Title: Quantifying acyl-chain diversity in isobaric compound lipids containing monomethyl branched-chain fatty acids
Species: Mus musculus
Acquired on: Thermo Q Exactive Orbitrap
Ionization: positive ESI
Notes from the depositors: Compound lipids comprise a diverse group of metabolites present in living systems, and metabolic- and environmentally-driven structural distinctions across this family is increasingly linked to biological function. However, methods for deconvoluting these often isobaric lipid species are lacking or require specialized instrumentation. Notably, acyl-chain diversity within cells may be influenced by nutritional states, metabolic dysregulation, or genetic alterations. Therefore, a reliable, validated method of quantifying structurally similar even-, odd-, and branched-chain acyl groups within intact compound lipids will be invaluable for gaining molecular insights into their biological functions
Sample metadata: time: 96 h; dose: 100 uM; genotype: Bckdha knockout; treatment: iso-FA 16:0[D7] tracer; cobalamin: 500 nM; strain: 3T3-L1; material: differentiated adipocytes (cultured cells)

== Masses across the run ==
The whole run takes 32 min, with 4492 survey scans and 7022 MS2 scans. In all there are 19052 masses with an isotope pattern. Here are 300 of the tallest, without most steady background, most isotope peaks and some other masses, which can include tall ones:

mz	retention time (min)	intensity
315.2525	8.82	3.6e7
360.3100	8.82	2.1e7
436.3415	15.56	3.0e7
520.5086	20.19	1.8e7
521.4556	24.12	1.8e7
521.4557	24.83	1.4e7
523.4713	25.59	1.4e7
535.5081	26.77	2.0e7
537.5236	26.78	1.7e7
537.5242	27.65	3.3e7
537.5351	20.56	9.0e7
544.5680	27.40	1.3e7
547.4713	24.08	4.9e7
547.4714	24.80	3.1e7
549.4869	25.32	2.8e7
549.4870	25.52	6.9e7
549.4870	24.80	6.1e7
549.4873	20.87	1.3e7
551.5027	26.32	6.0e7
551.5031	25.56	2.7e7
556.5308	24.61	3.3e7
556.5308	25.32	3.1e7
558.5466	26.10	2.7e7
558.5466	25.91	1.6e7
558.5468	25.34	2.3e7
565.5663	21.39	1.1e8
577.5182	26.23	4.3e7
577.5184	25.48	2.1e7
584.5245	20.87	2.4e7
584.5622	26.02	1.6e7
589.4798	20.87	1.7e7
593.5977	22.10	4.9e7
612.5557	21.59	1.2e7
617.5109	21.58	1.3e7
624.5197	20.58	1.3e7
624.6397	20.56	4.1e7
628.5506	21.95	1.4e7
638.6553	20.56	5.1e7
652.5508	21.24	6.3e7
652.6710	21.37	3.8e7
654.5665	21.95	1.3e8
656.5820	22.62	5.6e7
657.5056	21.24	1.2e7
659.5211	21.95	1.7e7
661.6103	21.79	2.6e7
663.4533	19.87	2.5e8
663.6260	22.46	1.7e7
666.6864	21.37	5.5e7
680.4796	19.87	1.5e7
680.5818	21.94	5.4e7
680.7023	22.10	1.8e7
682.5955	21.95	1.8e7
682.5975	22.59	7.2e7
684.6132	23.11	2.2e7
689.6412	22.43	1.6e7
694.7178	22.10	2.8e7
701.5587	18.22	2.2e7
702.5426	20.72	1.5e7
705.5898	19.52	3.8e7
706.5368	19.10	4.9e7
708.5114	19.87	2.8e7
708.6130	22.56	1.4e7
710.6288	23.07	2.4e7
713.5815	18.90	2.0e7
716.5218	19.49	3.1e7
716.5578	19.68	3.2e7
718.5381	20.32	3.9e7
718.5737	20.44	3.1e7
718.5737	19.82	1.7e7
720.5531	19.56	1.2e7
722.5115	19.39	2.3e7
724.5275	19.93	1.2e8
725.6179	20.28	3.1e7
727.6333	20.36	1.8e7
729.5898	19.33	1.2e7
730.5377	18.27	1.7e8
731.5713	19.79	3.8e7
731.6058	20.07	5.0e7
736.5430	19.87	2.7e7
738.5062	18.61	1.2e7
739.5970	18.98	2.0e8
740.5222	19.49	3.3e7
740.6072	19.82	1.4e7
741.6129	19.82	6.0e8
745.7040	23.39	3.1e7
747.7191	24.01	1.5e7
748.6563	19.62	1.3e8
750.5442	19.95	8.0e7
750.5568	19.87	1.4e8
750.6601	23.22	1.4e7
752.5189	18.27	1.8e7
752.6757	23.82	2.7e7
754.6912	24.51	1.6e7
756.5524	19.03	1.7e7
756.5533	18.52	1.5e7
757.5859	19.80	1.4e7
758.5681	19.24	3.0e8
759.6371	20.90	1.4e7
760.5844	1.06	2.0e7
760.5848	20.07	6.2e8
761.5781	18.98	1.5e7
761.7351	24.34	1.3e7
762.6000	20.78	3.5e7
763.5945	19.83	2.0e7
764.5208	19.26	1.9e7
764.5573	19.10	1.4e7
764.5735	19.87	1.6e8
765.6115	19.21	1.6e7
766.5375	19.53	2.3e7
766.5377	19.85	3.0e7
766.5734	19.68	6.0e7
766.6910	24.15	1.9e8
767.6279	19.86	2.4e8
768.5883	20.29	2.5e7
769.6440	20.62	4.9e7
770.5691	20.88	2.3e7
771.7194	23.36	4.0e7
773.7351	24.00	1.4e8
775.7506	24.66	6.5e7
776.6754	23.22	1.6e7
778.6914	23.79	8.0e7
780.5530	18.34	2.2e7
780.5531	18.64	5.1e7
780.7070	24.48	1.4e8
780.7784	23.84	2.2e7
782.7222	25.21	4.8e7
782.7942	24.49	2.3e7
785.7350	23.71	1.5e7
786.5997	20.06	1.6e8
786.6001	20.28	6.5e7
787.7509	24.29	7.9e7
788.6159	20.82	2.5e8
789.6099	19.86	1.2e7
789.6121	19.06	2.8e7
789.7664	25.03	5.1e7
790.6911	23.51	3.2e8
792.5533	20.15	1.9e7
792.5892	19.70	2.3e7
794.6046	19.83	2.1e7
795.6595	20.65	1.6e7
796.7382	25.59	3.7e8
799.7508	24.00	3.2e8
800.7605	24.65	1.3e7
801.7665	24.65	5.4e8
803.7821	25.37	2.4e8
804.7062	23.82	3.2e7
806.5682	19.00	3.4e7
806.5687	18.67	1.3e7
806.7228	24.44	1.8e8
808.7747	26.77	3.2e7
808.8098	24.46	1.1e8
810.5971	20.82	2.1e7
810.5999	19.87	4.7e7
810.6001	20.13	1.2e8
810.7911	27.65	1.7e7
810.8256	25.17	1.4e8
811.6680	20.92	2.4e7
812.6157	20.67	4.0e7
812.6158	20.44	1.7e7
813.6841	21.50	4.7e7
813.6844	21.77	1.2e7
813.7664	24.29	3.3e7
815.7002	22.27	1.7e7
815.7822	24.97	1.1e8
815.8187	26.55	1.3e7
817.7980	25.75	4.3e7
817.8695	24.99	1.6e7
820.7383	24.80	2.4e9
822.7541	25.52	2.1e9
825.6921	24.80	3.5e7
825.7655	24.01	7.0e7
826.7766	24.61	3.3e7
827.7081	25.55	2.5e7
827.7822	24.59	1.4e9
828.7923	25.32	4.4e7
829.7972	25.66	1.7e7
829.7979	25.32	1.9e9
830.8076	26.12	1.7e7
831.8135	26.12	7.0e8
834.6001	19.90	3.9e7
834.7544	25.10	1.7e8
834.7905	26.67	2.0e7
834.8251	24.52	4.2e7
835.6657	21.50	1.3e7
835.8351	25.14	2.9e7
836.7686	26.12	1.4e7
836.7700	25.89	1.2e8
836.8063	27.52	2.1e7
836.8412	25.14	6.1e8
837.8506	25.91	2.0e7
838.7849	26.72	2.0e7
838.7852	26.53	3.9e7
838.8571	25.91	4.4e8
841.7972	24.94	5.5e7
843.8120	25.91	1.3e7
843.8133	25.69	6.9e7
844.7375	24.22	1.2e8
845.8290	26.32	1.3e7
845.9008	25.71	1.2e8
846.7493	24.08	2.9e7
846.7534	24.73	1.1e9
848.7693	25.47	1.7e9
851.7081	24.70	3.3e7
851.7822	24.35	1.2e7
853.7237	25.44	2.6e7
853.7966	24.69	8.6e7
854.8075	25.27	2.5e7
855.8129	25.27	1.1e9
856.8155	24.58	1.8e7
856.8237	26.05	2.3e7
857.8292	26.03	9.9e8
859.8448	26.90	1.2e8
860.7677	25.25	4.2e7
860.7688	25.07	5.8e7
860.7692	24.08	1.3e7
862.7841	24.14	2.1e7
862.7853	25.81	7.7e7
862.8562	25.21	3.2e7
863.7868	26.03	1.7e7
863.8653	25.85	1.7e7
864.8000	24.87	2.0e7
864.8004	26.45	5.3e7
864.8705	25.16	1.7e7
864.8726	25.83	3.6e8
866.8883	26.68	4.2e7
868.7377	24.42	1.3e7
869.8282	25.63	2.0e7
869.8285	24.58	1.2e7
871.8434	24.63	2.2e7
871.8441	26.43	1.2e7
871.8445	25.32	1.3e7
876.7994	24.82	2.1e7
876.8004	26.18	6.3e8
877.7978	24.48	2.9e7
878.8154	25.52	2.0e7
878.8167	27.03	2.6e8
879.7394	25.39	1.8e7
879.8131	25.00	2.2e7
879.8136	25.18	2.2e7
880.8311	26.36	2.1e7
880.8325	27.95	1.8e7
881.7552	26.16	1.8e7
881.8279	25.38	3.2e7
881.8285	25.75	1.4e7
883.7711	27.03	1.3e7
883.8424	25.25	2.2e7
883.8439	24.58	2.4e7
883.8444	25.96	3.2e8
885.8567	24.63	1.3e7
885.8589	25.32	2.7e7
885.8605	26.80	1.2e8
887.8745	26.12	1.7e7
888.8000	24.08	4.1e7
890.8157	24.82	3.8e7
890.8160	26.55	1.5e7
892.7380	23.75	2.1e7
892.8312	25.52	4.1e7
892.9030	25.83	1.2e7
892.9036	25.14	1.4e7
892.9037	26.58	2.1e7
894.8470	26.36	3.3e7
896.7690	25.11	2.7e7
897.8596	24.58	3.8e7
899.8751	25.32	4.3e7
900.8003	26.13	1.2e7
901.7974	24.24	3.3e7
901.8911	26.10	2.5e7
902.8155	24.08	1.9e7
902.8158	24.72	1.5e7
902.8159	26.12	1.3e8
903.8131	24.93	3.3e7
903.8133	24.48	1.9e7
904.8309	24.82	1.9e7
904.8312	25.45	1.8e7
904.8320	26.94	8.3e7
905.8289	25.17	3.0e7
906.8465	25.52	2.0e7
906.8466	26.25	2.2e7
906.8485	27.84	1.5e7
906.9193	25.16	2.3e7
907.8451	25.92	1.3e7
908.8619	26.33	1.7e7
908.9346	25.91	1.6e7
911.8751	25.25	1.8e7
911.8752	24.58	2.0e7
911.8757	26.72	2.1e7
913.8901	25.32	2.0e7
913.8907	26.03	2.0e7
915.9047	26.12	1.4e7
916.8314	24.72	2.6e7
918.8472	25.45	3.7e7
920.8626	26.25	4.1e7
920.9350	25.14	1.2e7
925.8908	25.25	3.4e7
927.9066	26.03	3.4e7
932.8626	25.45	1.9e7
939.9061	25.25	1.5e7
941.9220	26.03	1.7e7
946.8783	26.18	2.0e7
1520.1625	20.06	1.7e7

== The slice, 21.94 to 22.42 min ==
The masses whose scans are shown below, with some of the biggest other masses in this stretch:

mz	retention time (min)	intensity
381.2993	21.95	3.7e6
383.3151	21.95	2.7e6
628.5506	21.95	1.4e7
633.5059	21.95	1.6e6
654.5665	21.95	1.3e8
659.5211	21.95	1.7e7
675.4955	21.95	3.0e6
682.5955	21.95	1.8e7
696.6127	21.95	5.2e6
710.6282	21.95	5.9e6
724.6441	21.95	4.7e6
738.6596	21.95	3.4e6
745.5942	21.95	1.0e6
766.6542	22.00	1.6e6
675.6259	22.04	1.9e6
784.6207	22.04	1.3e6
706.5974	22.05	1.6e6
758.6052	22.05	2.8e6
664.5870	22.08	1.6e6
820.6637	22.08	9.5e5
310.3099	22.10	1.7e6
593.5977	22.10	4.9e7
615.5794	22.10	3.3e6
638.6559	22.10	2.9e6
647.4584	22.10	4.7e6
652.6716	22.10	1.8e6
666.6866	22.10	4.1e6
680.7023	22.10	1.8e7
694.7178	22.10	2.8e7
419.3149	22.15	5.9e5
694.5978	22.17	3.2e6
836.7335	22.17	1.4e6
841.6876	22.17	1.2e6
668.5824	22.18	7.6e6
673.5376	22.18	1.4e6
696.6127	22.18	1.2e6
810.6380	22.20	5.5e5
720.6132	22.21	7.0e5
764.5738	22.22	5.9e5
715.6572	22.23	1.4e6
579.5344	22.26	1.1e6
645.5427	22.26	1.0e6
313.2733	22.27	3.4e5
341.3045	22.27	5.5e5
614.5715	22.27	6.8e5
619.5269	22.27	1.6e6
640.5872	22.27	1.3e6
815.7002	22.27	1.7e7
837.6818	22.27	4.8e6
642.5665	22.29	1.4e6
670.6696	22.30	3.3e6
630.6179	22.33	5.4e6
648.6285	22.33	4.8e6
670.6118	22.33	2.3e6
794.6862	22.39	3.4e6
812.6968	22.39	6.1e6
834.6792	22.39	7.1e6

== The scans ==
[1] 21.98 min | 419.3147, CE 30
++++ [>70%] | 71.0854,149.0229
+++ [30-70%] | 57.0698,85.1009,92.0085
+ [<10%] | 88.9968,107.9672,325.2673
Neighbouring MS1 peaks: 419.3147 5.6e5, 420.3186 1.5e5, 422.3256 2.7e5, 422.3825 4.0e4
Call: Likely formula C26H42O4 ([M+H]+, ion C26H43O4+). Likely class: Benzene and substituted derivatives.
Peaks:
- 149.0229 C8H5O3+
- 85.1009 C6H13+
- 71.0854 C5H11+
- 57.0698 C4H9+

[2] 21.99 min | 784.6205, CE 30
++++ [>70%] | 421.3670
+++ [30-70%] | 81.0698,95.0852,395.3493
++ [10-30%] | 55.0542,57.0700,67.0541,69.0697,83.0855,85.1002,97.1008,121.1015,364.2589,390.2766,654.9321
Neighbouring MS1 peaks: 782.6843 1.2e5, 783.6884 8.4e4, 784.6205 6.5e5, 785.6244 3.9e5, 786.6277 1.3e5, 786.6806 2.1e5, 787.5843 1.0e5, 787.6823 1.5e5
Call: Likely the lipid PE O-40:3 (C45H86NO7P, [M+H]+).
Peaks:
- 421.3670 C27H49O3+
- 390.2766 C20H41NO4P+
- 364.2589 C18H39NO4P+
- 121.1015 C9H13+
- 97.1008 C7H13+
- 95.0852 C7H11+
- 85.1002 C6H13+
- 83.0855 C6H11+
- 81.0698 C6H9+
- 69.0697 C5H9+
- 67.0541 C5H7+
- 57.0700 C4H9+
- 55.0542 C4H7+

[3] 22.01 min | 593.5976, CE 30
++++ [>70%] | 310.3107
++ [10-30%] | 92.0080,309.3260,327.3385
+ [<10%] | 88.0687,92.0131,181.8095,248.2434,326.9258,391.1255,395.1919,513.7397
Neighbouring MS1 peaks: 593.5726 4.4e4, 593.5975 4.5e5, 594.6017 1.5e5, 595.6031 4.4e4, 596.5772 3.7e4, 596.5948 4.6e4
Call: Tentatively CCCCCCCCCCCCCCCCCC(=O)NCCNC(=O)CCCCCCCCCCCCCCCCC or a related isomer (C38H76N2O2, [M+H]+). This scan alone may not settle the call.
Peaks:
- 310.3107 C20H40NO+
- 309.3260 C20H41N2+

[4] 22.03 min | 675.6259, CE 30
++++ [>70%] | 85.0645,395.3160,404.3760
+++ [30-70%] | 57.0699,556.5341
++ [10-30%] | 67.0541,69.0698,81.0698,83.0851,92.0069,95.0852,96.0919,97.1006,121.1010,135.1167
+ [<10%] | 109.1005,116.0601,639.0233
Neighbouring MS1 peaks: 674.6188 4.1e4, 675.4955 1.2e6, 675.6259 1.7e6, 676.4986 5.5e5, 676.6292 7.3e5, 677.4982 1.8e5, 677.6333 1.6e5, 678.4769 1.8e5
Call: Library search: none. No formula scored well. Fragments with one fitting formula: 135.1167 C10H15+, 121.1010 C9H13+, 109.1005 C8H13+, 97.1006 C7H13+, 95.0852 C7H11+, 85.0645 C5H9O+, 83.0851 C6H11+, 81.0698 C6H9+, 69.0698 C5H9+, 67.0541 C5H7+, 57.0699 C4H9+.

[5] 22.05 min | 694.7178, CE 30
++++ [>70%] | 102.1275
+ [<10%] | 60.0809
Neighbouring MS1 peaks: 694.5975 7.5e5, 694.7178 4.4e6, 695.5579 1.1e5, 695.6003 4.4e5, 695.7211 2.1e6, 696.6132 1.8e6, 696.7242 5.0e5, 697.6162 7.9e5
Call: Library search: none. Candidate ion formulas, none certain: C44H92N3O2+ 0.38. Fragments with one fitting formula: 102.1275 C6H16N+.

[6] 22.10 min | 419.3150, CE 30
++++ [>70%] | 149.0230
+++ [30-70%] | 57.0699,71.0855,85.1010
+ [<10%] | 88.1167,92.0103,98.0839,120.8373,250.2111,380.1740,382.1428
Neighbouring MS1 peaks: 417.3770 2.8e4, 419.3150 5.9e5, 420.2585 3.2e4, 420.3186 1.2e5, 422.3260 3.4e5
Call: Likely formula C26H42O4 ([M+H]+, ion C26H43O4+). Likely class: Benzene and substituted derivatives.
Peaks:
- 149.0230 C8H5O3+
- 85.1010 C6H13+
- 71.0855 C5H11+
- 57.0699 C4H9+

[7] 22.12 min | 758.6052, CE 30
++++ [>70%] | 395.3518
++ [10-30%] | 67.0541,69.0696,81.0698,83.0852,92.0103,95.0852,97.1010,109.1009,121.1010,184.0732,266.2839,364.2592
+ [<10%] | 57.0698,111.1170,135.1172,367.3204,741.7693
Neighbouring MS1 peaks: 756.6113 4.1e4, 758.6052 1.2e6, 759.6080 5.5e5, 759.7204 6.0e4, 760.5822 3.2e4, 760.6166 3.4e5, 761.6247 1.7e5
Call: Likely formula C43H84NO7P ([M+H]+, ion C43H85NO7P+). Likely class: Glycerophospholipids.
Peaks:
- 395.3518 C25H47O3+
- 367.3204 C23H43O3+
- 364.2592 C18H39NO4P+
- 266.2839 C18H36N+
- 184.0732 C5H15NO4P+
- 135.1172 C10H15+
- 121.1010 C9H13+
- 111.1170 C8H15+
- 109.1009 C8H13+
- 97.1010 C7H13+
- 95.0852 C7H11+
- 83.0852 C6H11+
- 81.0698 C6H9+
- 69.0696 C5H9+
- 67.0541 C5H7+
- 57.0698 C4H9+

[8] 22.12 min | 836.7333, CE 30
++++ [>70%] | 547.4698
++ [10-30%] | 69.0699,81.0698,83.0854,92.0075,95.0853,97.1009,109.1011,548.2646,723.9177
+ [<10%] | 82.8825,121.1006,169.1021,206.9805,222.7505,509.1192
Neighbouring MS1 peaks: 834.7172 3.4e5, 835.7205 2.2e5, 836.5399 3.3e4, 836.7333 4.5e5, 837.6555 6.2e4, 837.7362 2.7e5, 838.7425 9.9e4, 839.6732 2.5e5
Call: Tentative composition C51H98NO7+.
Peaks:
- 547.4698 C35H63O4+
- 121.1006 C9H13+
- 109.1011 C8H13+
- 97.1009 C7H13+
- 95.0853 C7H11+
- 83.0854 C6H11+
- 81.0698 C6H9+
- 69.0699 C5H9+

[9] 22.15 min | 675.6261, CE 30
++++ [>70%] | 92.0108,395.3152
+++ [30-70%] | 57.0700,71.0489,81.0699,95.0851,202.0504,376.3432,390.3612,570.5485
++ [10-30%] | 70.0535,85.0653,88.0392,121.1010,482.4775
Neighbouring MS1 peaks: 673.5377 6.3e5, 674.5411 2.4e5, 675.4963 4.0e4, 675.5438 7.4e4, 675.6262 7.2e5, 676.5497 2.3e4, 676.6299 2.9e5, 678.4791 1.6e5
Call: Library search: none. No formula scored well. Fragments with one fitting formula: 121.1010 C9H13+, 95.0851 C7H11+, 88.0392 C3H6NO2+, 81.0699 C6H9+, 71.0489 C4H7O+, 57.0700 C4H9+.

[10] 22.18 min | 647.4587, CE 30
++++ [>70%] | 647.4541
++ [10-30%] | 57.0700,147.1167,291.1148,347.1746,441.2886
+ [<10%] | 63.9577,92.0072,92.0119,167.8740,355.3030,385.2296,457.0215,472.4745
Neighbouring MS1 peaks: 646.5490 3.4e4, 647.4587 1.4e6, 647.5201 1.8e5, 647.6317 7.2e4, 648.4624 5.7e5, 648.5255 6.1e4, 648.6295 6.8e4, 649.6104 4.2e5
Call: Likely formula C42H63O3P ([M+H]+, ion C42H64O3P+).

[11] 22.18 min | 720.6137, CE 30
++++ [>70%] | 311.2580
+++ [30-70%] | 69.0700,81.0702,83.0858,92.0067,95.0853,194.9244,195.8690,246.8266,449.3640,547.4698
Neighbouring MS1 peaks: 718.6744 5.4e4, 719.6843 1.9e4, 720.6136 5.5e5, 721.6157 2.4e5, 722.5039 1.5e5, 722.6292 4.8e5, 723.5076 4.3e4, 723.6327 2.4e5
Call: Level 3: TG 41:3 | C44H78O6 | [M+NH4]+.
Peaks:
- 547.4698 C35H63O4+
- 311.2580 C19H35O3+
- 95.0853 C7H11+
- 83.0858 C6H11+
- 81.0702 C6H9+
- 69.0700 C5H9+

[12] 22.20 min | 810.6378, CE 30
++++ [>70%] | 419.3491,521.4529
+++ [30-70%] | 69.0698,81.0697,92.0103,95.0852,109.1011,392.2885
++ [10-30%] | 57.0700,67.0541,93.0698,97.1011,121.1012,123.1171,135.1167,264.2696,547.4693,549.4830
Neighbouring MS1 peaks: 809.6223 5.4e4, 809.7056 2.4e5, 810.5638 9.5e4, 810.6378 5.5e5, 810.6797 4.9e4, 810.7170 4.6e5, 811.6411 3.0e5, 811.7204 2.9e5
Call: Tentative composition C47H89NO7P+. The spectrum may be mixed.
Peaks:
- 547.4693 C35H63O4+
- 135.1167 C10H15+
- 123.1171 C9H15+
- 121.1012 C9H13+
- 109.1011 C8H13+
- 97.1011 C7H13+
- 95.0852 C7H11+
- 93.0698 C7H9+
- 81.0697 C6H9+
- 69.0698 C5H9+
- 67.0541 C5H7+
- 57.0700 C4H9+

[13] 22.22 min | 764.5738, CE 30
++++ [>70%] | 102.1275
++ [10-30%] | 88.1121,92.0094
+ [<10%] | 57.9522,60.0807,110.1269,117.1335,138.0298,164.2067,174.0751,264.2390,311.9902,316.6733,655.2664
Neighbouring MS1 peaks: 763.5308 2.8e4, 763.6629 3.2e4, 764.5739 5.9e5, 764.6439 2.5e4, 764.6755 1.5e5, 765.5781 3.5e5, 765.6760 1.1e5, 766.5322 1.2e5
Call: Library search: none. No formula scored well. Fragments with one fitting formula: 102.1275 C6H16N+, 88.1121 C5H14N+, 60.0807 C3H10N+.

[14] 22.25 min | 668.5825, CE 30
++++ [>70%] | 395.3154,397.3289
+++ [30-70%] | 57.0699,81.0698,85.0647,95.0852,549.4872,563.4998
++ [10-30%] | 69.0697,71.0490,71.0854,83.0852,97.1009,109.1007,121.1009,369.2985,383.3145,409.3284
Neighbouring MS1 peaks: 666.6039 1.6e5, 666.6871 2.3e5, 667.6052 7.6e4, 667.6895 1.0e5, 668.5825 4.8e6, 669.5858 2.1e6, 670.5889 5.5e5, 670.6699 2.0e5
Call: Tentative composition C40H78NO6+.
Peaks:
- 549.4872 C35H65O4+
- 397.3289 C24H45O4+
- 395.3154 C24H43O4+
- 383.3145 C23H43O4+
- 369.2985 C22H41O4+
- 121.1009 C9H13+
- 109.1007 C8H13+
- 97.1009 C7H13+
- 95.0852 C7H11+
- 85.0647 C5H9O+
- 83.0852 C6H11+
- 81.0698 C6H9+
- 71.0854 C5H11+
- 71.0490 C4H7O+
- 69.0697 C5H9+
- 57.0699 C4H9+

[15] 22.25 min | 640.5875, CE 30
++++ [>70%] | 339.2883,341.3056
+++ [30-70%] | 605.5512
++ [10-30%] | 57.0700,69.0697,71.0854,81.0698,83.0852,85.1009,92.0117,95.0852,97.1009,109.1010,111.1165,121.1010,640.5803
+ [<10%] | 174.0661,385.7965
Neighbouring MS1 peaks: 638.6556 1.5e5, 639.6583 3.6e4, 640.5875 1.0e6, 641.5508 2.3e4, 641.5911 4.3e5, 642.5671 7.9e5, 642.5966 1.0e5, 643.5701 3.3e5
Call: [M+NH4]+ of DG 18:0_18:1, C39H74O5 (rule-based lipid annotation).
Peaks:
- 640.5803 C39H78NO5+ (precursor)
- 339.2883 C21H39O3+
- 121.1010 C9H13+
- 111.1165 C8H15+
- 109.1010 C8H13+
- 97.1009 C7H13+
- 95.0852 C7H11+
- 85.1009 C6H13+
- 83.0852 C6H11+
- 81.0698 C6H9+
- 71.0854 C5H11+
- 69.0697 C5H9+
- 57.0700 C4H9+

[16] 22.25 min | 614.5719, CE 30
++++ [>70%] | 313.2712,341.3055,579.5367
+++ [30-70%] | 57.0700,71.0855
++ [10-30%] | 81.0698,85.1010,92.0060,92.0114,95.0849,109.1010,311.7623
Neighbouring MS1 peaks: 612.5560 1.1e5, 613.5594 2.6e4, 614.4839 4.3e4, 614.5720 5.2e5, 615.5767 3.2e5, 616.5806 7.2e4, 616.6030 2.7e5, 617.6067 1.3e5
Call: diacylglycerol; DG 16:0_18:0; C37H72O5; [M+NH4]+. Branching and the place of the chain on the backbone are not determined.
Peaks:
- 109.1010 C8H13+
- 95.0849 C7H11+
- 85.1010 C6H13+
- 81.0698 C6H9+
- 71.0855 C5H11+
- 57.0700 C4H9+

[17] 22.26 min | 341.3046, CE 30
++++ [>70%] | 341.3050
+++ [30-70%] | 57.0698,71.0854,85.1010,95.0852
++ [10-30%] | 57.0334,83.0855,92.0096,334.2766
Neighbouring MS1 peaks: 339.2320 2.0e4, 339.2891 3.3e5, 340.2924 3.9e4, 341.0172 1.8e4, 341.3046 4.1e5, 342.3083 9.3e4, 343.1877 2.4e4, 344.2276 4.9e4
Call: Composition C21H41O3+; not identified further. Likely class: Glycerolipids.
Peaks:
- 341.3050 C21H41O3+ (precursor)
- 95.0852 C7H11+
- 85.1010 C6H13+
- 83.0855 C6H11+
- 71.0854 C5H11+
- 57.0698 C4H9+
- 57.0334 C3H5O+

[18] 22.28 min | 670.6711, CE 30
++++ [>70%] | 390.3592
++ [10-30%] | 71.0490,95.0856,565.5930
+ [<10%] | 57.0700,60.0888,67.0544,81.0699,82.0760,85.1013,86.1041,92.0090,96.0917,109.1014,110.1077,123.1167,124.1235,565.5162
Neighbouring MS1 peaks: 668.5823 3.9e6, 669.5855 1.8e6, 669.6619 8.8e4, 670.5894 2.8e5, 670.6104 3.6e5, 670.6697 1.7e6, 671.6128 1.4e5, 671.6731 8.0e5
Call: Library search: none. No formula scored well. Fragments with one fitting formula: 109.1014 C8H13+, 95.0856 C7H11+, 81.0699 C6H9+, 71.0490 C4H7O+.

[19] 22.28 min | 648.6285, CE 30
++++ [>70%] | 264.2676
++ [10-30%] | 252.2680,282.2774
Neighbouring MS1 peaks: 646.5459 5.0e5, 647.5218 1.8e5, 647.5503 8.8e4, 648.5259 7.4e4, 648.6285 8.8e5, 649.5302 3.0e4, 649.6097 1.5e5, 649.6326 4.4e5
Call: Level 3: Cer 18:1;O2/24:1 | C42H81NO3 | [M+H]+. Double-bond positions are not determined.
Peaks:
- 264.2676 C18H34N+
- 252.2680 C17H34N+

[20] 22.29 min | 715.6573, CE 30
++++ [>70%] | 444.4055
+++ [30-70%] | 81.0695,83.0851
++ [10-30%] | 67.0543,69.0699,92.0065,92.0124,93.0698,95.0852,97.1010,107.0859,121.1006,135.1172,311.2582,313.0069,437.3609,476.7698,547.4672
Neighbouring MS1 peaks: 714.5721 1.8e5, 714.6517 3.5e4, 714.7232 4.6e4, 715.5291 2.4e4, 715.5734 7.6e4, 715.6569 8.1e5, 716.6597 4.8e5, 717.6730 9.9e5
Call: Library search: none. No formula scored well. Fragments with one fitting formula: 121.1006 C9H13+, 97.1010 C7H13+, 95.0852 C7H11+, 93.0698 C7H9+, 83.0851 C6H11+, 81.0695 C6H9+, 69.0699 C5H9+, 67.0543 C5H7+.

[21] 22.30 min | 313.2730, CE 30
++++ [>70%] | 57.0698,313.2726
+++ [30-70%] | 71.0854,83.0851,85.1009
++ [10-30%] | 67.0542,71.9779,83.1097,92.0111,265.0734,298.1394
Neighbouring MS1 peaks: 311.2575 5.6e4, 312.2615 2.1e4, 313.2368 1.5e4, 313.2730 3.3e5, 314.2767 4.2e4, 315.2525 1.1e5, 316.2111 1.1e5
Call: Composition C19H37O3+; not identified further.
Peaks:
- 313.2726 C19H37O3+ (precursor)
- 85.1009 C6H13+
- 83.0851 C6H11+
- 71.0854 C5H11+
- 67.0542 C5H7+
- 57.0698 C4H9+

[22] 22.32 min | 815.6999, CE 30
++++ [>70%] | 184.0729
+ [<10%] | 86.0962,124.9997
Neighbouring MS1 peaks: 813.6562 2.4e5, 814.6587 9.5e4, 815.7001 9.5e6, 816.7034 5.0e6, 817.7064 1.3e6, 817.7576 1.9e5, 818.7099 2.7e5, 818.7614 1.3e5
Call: [M+H]+ of SM 42:1;O2, C47H95N2O6P.
Peaks:
- 184.0729 C5H15NO4P+
- 86.0962 C5H12N+

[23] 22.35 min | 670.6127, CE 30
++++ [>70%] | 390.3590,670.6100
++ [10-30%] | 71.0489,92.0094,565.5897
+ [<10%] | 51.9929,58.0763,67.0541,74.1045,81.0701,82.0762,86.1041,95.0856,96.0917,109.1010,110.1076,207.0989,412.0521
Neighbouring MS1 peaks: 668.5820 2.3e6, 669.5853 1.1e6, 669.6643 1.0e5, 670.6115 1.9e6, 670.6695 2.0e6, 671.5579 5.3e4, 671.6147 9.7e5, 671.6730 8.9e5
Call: Comes out with scan 19, and the two masses fit one molecule, C42H81NO3, as [M+H]+ there and [M+Na]+ here. So this ion is probably C42H81NNaO3+.

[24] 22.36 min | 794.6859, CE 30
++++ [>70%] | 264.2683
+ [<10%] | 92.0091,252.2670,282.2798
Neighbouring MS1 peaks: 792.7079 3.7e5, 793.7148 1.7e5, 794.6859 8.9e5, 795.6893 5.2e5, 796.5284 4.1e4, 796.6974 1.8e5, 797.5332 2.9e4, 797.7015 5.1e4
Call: Likely formula C48H93NO8 ([M+H-H2O]+, ion C48H92NO7+). Likely class: Sphingolipids.
Peaks:
- 264.2683 C18H34N+
- 252.2670 C17H34N+

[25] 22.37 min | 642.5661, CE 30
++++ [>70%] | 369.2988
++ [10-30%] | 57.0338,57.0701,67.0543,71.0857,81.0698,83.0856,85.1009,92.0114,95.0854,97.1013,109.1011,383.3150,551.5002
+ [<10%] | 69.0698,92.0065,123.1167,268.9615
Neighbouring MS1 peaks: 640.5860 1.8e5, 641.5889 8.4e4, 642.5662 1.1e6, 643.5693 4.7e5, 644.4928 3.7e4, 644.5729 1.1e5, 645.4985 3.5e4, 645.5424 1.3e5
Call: Likely formula C38H72O6 ([M+NH4]+, ion C38H76NO6+). Likely class: Glycerolipids.
Peaks:
- 551.5002 C35H67O4+ (C3H9NO2 lost)
- 383.3150 C23H43O4+
- 369.2988 C22H41O4+
- 123.1167 C9H15+
- 109.1011 C8H13+
- 97.1013 C7H13+
- 95.0854 C7H11+
- 85.1009 C6H13+
- 83.0856 C6H11+
- 81.0698 C6H9+
- 71.0857 C5H11+
- 69.0698 C5H9+
- 67.0543 C5H7+
- 57.0701 C4H9+
- 57.0338 C3H5O+

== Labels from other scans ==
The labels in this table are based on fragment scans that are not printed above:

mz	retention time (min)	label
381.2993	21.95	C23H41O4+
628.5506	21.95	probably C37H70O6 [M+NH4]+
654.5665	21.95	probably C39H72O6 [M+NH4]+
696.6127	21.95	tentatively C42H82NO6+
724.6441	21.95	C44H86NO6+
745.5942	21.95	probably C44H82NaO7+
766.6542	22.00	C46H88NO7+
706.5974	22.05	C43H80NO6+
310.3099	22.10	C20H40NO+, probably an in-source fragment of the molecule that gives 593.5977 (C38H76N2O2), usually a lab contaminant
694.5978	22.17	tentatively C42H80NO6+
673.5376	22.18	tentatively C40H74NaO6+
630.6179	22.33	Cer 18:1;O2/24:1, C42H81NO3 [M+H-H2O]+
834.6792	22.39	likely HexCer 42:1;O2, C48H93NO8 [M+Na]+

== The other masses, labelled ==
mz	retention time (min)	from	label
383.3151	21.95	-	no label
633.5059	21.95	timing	probably [M+Na]+ of the molecule that gives 628.5506 (C37H70O6)
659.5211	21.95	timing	probably [M+Na]+ of the molecule that gives 654.5665 (C39H72O6)
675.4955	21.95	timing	probably [M+K]+ of the molecule that gives 654.5665 (C39H72O6)
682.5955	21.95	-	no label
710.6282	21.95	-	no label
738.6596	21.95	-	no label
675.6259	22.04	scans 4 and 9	no label
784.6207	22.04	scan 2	likely PE O-40:3, C45H86NO7P [M+H]+
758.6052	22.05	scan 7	probably C43H84NO7P [M+H]+
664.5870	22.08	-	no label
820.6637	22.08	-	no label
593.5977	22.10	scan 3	tentatively CCCCCCCCCCCCCCCCCC(=O)NCCNC(=O)CCCCCCCCCCCCCCCCC or an isomer, C38H76N2O2 [M+H]+, usually a lab contaminant
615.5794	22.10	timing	probably [M+Na]+ of the molecule that gives 593.5977 (C38H76N2O2), usually a lab contaminant
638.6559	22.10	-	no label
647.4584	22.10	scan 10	probably C42H63O3P [M+H]+
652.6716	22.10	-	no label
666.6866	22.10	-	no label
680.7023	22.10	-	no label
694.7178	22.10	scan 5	no label
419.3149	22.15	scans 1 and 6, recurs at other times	probably C26H42O4 [M+H]+ (perhaps background, or a peak's tail)
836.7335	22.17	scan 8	tentatively C51H98NO7+
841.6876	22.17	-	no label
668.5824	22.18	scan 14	tentatively C40H78NO6+
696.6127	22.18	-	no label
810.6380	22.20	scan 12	tentatively C47H89NO7P+ (the spectrum may be mixed)
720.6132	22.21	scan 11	TG 41:3, C44H78O6 [M+NH4]+
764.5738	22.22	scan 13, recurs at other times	no label (perhaps background, or a peak's tail)
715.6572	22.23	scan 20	no label
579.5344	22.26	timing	probably [M+H-H2O]+ of the molecule that gives 614.5715 (DG 16:0_18:0)
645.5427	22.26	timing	probably [M+Na]+ of the molecule that gives 640.5872 (DG 18:0_18:1)
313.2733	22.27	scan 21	C19H37O3+
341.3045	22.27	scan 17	C21H41O3+
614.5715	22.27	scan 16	DG 16:0_18:0, C37H72O5 [M+NH4]+
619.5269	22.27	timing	probably [M+Na]+ of the molecule that gives 614.5715 (DG 16:0_18:0)
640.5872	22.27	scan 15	DG 18:0_18:1, C39H74O5 [M+NH4]+
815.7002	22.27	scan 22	SM 42:1;O2, C47H95N2O6P [M+H]+
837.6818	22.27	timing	probably [M+Na]+ of the molecule that gives 815.7002 (SM 42:1;O2)
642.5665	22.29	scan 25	probably C38H72O6 [M+NH4]+
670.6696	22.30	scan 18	no label
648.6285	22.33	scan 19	Cer 18:1;O2/24:1, C42H81NO3 [M+H]+
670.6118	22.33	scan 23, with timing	probably [M+Na]+ of the molecule that gives 648.6285 (Cer 18:1;O2/24:1)
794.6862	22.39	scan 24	probably C48H93NO8 [M+H-H2O]+
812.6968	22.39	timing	probably [M+H]+ of the molecule that gives 834.6792 (likely HexCer 42:1;O2)

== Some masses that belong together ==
- At 21.95 min, 3 masses probably come from one molecule, C39H72O6: 654.5665 [M+NH4]+, 659.5211 [M+Na]+ and 675.4955 [M+K]+.
- At 21.95 min, 2 masses probably come from one molecule, C37H70O6: 628.5506 [M+NH4]+ and 633.5059 [M+Na]+.
- At 22.10 min, 3 masses probably come from one molecule, tentatively CCCCCCCCCCCCCCCCCC(=O)NCCNC(=O)CCCCCCCCCCCCCCCCC or an isomer (C38H76N2O2), usually a lab contaminant: 593.5977 [M+H]+, 615.5794 [M+Na]+ and 310.3099 fragment.
- At 22.27 min, 2 masses probably come from one molecule, SM 42:1;O2 (C47H95N2O6P): 815.7002 [M+H]+ and 837.6818 [M+Na]+.
- At 22.27 min, 2 masses probably come from one molecule, DG 18:0_18:1 (C39H74O5): 640.5872 [M+NH4]+ and 645.5427 [M+Na]+.
- At 22.27 min, 3 masses probably come from one molecule, DG 16:0_18:0 (C37H72O5): 614.5715 [M+NH4]+, 619.5269 [M+Na]+ and 579.5344 [M+H-H2O]+.
- At 22.33 min, 2 masses probably come from one molecule, Cer 18:1;O2/24:1 (C42H81NO3): 648.6285 [M+H]+ and 670.6118 [M+Na]+.
- At 22.39 min, 2 masses probably come from one molecule, likely HexCer 42:1;O2 (C48H93NO8): 834.6792 [M+Na]+ and 812.6968 [M+H]+.